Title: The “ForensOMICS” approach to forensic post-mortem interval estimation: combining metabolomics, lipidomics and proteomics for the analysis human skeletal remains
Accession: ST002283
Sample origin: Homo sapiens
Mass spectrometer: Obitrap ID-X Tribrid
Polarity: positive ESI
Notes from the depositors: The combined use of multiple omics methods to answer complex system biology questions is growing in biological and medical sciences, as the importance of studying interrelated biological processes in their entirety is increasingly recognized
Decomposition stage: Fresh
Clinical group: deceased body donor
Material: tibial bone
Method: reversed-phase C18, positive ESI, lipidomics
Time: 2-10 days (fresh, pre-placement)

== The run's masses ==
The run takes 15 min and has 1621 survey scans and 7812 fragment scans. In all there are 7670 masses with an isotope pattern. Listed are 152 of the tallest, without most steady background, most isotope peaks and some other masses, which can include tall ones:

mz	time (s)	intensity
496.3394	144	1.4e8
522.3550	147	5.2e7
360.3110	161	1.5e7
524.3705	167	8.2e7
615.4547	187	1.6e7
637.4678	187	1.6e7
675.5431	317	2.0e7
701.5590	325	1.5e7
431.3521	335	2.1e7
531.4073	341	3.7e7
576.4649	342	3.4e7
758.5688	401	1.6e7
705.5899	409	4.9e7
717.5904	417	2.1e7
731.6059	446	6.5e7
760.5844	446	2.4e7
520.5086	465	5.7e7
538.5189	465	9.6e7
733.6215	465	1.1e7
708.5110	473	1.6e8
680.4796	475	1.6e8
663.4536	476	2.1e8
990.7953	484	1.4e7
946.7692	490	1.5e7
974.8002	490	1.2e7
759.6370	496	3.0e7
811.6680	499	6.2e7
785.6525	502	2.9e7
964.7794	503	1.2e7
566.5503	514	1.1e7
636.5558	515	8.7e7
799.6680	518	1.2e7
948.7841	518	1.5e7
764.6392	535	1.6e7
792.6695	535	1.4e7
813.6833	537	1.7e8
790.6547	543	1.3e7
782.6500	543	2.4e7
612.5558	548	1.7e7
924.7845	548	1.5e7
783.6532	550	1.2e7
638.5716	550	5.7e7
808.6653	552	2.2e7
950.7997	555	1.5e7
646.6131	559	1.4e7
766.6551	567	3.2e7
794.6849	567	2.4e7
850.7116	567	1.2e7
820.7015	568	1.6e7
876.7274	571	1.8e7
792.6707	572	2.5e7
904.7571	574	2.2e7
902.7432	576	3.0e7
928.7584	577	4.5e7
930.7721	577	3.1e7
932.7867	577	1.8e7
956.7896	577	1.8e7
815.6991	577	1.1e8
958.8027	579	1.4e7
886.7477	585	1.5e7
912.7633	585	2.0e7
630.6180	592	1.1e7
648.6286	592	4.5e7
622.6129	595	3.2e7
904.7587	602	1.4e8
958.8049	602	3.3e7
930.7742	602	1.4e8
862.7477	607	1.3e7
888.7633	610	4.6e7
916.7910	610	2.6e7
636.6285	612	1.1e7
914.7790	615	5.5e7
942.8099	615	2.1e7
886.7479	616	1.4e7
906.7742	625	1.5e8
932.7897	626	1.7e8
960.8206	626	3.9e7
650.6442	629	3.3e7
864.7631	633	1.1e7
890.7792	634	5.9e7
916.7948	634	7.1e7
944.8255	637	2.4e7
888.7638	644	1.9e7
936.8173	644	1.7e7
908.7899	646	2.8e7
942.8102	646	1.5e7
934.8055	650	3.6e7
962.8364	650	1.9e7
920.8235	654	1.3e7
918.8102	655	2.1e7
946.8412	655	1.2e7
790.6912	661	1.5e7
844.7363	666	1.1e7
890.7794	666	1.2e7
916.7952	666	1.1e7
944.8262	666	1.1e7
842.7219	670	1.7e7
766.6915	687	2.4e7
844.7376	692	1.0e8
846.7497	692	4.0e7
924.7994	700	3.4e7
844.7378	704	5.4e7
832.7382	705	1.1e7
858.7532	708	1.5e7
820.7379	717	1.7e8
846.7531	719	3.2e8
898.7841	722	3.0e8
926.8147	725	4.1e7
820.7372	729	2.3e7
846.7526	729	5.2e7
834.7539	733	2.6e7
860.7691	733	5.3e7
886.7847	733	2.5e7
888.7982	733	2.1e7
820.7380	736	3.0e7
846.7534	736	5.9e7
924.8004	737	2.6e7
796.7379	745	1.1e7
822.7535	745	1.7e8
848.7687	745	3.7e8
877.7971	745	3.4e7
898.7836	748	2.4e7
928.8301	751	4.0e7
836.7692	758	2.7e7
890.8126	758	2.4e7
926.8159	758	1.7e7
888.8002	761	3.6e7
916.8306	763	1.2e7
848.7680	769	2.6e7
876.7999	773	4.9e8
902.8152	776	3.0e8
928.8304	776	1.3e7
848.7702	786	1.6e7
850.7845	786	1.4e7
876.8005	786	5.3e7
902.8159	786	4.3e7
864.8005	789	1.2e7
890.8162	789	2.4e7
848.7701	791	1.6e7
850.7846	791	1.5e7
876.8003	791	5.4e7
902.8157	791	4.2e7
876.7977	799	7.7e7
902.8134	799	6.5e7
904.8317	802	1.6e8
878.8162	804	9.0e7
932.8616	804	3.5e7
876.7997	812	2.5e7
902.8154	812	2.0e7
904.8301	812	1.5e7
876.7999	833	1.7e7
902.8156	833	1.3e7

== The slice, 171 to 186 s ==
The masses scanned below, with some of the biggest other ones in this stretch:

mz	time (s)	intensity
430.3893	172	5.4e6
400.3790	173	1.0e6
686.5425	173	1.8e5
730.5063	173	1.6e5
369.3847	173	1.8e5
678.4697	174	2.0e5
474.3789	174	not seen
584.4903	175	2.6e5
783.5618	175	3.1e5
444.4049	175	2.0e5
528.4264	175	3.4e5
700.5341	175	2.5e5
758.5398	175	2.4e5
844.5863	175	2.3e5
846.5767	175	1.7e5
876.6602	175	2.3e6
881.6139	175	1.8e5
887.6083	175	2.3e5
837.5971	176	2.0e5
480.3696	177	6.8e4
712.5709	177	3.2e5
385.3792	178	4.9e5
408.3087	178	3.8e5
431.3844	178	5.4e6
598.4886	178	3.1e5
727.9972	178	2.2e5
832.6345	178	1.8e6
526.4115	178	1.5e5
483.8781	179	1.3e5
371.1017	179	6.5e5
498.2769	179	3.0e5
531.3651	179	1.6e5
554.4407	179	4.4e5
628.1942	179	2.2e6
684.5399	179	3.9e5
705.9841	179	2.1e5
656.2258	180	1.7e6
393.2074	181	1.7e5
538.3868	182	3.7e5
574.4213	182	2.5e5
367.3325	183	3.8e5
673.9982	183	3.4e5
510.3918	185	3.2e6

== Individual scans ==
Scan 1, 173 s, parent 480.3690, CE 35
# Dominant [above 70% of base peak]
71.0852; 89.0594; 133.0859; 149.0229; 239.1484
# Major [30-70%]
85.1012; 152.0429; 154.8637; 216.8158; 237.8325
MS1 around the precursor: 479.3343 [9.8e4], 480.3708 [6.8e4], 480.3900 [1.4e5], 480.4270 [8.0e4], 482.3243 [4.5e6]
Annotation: Best ion formula, uncertain: C28H50NO5+. A better scan would help confirm this. The spectrum may be mixed.

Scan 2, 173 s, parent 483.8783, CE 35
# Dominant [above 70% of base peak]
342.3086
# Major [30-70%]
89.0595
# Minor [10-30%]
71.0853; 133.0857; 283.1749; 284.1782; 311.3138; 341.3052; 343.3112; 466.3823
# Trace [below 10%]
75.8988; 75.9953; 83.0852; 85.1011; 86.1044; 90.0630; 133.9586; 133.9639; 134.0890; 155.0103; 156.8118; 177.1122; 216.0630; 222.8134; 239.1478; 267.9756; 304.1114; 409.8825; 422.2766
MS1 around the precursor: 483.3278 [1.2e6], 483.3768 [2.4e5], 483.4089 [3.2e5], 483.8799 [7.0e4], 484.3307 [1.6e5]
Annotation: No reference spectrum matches. Formula: undetermined. Fragments with one fitting formula: 133.0857 C6H13O3+, 89.0595 C4H9O2+, 85.1011 C6H13+, 71.0853 C5H11+. The spectrum may be mixed.

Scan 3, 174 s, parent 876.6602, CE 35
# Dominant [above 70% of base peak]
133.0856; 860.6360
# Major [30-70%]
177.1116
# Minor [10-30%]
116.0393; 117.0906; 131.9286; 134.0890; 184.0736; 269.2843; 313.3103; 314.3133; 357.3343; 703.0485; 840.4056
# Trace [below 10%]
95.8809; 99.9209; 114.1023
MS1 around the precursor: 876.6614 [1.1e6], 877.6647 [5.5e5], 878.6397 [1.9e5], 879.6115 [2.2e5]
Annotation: The ion is C44H94NO15+. A better scan would help confirm this.

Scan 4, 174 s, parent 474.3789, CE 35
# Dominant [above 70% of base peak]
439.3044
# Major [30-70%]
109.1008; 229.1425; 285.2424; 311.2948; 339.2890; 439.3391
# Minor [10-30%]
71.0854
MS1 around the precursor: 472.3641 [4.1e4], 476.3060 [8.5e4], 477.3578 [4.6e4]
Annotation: Peaks explained: 439.3391 C26H47O5+, 285.2424 C17H33O3+. Best ion formula, uncertain: C26H52NO6+.

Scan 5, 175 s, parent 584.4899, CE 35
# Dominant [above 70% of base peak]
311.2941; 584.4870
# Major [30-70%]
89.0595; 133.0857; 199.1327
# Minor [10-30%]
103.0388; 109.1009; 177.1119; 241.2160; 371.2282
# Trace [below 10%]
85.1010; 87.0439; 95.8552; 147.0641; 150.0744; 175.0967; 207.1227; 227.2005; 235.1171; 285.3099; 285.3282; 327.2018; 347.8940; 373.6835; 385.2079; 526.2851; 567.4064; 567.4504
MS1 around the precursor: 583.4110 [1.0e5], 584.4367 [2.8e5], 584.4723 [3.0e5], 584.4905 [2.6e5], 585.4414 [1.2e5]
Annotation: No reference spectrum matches. Formula: undetermined. Fragments with one fitting formula: 133.0857 C6H13O3+, 109.1009 C8H13+, 103.0388 C4H7O3+, 89.0595 C4H9O2+, 85.1010 C6H13+. The spectrum may be mixed.

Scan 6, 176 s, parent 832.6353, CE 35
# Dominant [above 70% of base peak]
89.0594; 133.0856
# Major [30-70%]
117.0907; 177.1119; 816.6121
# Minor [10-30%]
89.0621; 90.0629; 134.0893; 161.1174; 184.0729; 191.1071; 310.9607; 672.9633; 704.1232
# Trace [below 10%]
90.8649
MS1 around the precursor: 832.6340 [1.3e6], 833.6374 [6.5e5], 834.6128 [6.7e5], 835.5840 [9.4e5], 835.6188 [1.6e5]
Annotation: Fragments: 177.1119 C8H17O4+, 133.0856 C6H13O3+, 117.0907 C6H13O2+, 89.0594 C4H9O2+. Tentatively CCCCCCCCCCCCCCCCOCCOCCOCCOCCOCCOCCOCCOCCOCCOCCOCCOCCOCCO or a related isomer (C42H86O14, [M+NH4]+).

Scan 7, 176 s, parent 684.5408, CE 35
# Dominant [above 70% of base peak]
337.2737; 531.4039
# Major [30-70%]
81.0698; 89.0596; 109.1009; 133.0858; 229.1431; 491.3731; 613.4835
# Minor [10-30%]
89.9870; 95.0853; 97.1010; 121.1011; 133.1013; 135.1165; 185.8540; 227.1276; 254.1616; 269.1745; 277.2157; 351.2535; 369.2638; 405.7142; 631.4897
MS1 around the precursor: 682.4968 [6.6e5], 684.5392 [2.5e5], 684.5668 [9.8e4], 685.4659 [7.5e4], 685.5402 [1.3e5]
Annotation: Best ion formula, uncertain: C39H74NO8+.

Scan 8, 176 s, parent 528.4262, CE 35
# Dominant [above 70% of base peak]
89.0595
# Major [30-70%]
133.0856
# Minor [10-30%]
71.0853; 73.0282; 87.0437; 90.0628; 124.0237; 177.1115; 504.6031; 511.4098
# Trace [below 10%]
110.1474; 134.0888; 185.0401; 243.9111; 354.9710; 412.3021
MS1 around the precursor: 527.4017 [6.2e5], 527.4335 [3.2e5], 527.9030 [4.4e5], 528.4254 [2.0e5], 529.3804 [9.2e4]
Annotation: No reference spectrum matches. Tentative formulas, best first: C30H58NO6+, score 0.41. Fragments with one fitting formula: 133.0856 C6H13O3+, 89.0595 C4H9O2+, 87.0437 C4H7O2+, 73.0282 C3H5O2+, 71.0853 C5H11+. The spectrum may be mixed.

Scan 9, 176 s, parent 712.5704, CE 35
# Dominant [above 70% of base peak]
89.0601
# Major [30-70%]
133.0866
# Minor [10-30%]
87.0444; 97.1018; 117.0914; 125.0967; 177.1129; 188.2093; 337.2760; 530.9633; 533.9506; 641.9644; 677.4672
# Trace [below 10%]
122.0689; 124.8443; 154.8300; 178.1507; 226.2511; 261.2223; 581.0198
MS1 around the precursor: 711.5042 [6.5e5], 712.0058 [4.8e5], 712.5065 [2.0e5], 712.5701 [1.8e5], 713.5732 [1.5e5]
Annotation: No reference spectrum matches. Formula: undetermined. Fragments with one fitting formula: 89.0601 C4H9O2+, 87.0444 C4H7O2+. The spectrum may be mixed.

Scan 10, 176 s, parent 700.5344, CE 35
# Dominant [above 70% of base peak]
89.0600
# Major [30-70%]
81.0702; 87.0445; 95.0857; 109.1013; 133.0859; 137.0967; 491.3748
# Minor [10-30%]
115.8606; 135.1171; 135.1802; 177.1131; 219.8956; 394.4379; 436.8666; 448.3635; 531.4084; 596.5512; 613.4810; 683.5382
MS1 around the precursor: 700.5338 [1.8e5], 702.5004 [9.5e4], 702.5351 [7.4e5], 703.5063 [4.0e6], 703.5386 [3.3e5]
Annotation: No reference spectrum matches. Formula: undetermined. Fragments with one fitting formula: 133.0859 C6H13O3+, 109.1013 C8H13+, 95.0857 C7H11+, 89.0600 C4H9O2+, 81.0702 C6H9+.

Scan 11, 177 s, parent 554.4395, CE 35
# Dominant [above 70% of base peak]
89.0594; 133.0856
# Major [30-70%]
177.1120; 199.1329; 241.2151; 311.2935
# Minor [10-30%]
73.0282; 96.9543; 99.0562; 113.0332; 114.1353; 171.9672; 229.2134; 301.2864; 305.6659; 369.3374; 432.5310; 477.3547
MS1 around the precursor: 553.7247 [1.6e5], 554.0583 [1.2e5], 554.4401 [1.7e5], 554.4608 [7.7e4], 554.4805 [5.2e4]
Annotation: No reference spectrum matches. Formula: undetermined. Fragments with one fitting formula: 133.0856 C6H13O3+, 89.0594 C4H9O2+, 73.0282 C3H5O2+. The spectrum may be mixed.

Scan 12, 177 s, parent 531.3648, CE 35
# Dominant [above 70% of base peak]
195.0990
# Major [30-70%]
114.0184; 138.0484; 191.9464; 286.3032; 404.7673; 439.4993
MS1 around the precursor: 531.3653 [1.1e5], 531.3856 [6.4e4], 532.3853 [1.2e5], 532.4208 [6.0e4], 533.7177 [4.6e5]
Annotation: Best ion formula, uncertain: C30H52NaO6+.

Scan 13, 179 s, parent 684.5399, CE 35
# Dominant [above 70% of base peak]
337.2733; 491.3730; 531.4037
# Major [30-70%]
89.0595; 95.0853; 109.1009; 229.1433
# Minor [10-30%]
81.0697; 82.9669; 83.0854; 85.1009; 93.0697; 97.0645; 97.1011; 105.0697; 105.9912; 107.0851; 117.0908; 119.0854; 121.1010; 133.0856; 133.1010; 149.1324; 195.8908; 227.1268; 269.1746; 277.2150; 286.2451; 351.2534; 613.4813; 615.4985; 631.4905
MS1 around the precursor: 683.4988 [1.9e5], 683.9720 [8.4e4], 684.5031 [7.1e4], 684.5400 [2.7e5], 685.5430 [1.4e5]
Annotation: Assigned product ions: 337.2733 C21H37O3+, 229.1433 C12H21O4+, 109.1009 C8H13+, 95.0853 C7H11+. Best ion formula, uncertain: C39H74NO8+.

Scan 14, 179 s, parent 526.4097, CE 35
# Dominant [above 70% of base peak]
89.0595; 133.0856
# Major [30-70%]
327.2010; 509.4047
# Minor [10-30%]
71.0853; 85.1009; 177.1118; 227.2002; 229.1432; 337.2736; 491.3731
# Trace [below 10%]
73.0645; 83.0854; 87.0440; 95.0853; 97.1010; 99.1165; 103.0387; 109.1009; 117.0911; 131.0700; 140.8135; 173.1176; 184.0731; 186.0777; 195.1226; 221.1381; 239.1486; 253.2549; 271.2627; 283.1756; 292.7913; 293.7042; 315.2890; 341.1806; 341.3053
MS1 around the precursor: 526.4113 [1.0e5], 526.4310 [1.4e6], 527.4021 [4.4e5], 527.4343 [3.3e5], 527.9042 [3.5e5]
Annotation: Peaks explained: 491.3731 C30H51O5+, 337.2736 C21H37O3+, 229.1432 C12H21O4+, 227.2002 C14H27O2+, 85.1009 C6H13+, 71.0853 C5H11+. Best ion formula, uncertain: C30H56NO6+. The spectrum may be mixed.

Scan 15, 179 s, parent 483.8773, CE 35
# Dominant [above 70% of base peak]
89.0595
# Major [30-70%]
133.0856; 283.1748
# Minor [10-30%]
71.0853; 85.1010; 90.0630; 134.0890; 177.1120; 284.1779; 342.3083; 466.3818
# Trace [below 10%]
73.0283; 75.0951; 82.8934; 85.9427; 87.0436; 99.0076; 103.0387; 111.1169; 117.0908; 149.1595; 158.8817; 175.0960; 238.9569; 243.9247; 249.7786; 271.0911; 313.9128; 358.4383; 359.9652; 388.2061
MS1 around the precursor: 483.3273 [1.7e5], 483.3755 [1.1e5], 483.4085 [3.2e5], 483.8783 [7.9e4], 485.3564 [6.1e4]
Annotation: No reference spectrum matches. Formula: undetermined. Fragments with one fitting formula: 133.0856 C6H13O3+, 89.0595 C4H9O2+, 85.1010 C6H13+, 73.0283 C3H5O2+, 71.0853 C5H11+. The spectrum may be mixed.

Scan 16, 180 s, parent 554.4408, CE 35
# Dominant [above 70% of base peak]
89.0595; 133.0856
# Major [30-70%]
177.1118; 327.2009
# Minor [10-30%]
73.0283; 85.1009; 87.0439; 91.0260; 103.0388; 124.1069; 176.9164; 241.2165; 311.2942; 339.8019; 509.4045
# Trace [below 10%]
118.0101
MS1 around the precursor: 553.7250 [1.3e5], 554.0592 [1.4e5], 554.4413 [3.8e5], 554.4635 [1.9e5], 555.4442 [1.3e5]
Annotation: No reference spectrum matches. Formula: undetermined. Fragments with one fitting formula: 133.0856 C6H13O3+, 89.0595 C4H9O2+, 87.0439 C4H7O2+, 85.1009 C6H13+, 73.0283 C3H5O2+. The spectrum may be mixed.

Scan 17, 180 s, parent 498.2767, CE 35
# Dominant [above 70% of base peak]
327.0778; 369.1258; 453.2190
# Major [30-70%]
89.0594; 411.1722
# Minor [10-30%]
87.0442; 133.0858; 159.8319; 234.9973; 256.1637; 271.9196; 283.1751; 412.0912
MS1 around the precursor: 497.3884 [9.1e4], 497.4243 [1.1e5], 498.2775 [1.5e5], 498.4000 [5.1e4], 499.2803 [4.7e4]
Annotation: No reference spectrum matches. Formula: undetermined. Neutral losses: C2H7N to 453.2190. Fragments with one fitting formula: 133.0858 C6H13O3+, 89.0594 C4H9O2+, 87.0442 C4H7O2+.

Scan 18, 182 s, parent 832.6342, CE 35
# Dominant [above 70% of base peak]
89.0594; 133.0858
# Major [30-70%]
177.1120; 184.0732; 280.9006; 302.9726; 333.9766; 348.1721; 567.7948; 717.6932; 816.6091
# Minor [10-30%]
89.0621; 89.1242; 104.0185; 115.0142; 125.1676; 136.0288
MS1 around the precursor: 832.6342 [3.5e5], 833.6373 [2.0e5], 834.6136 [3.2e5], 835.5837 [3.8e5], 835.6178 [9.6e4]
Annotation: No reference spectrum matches. Formula: undetermined. Fragments with one fitting formula: 133.0858 C6H13O3+, 89.0594 C4H9O2+.

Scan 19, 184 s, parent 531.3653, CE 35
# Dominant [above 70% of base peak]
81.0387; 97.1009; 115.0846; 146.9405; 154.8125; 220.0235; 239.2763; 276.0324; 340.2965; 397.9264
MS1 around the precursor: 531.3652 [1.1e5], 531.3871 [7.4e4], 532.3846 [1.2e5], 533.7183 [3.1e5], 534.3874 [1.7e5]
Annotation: Best ion formula, uncertain: C30H52NaO6+. This ion alone may not settle the call.

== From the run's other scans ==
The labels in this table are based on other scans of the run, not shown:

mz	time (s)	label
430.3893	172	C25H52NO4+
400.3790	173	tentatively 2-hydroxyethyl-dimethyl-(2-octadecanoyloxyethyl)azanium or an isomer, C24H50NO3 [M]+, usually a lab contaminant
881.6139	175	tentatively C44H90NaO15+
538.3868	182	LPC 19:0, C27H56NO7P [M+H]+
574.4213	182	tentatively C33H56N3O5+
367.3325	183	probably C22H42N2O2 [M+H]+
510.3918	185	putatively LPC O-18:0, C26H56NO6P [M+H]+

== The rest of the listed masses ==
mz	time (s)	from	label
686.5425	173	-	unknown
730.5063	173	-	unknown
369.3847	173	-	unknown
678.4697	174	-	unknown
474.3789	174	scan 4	tentatively C26H52NO6+ (not in the survey scan, so doubtful)
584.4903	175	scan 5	unknown
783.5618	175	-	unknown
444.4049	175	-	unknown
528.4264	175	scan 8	unknown
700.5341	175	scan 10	unknown
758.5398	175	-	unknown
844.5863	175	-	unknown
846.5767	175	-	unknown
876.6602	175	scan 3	probably C44H94NO15+
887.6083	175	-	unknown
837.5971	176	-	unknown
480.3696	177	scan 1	tentatively C28H50NO5+ (the spectrum may be mixed)
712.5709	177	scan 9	unknown
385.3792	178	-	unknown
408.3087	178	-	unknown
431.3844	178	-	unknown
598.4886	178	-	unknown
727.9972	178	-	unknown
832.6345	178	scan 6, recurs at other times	tentatively CCCCCCCCCCCCCCCCOCCOCCOCCOCCOCCOCCOCCOCCOCCOCCOCCOCCOCCO or an isomer, C42H86O14 [M+NH4]+, usually a lab contaminant (perhaps background, or a peak's tail)
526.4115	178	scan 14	tentatively C30H56NO6+ (the spectrum may be mixed)
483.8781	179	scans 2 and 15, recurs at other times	unknown (perhaps background, or a peak's tail)
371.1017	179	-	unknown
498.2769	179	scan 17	unknown
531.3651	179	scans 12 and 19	tentatively C30H52NaO6+
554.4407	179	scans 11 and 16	unknown
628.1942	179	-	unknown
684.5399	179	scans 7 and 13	tentatively C39H74NO8+
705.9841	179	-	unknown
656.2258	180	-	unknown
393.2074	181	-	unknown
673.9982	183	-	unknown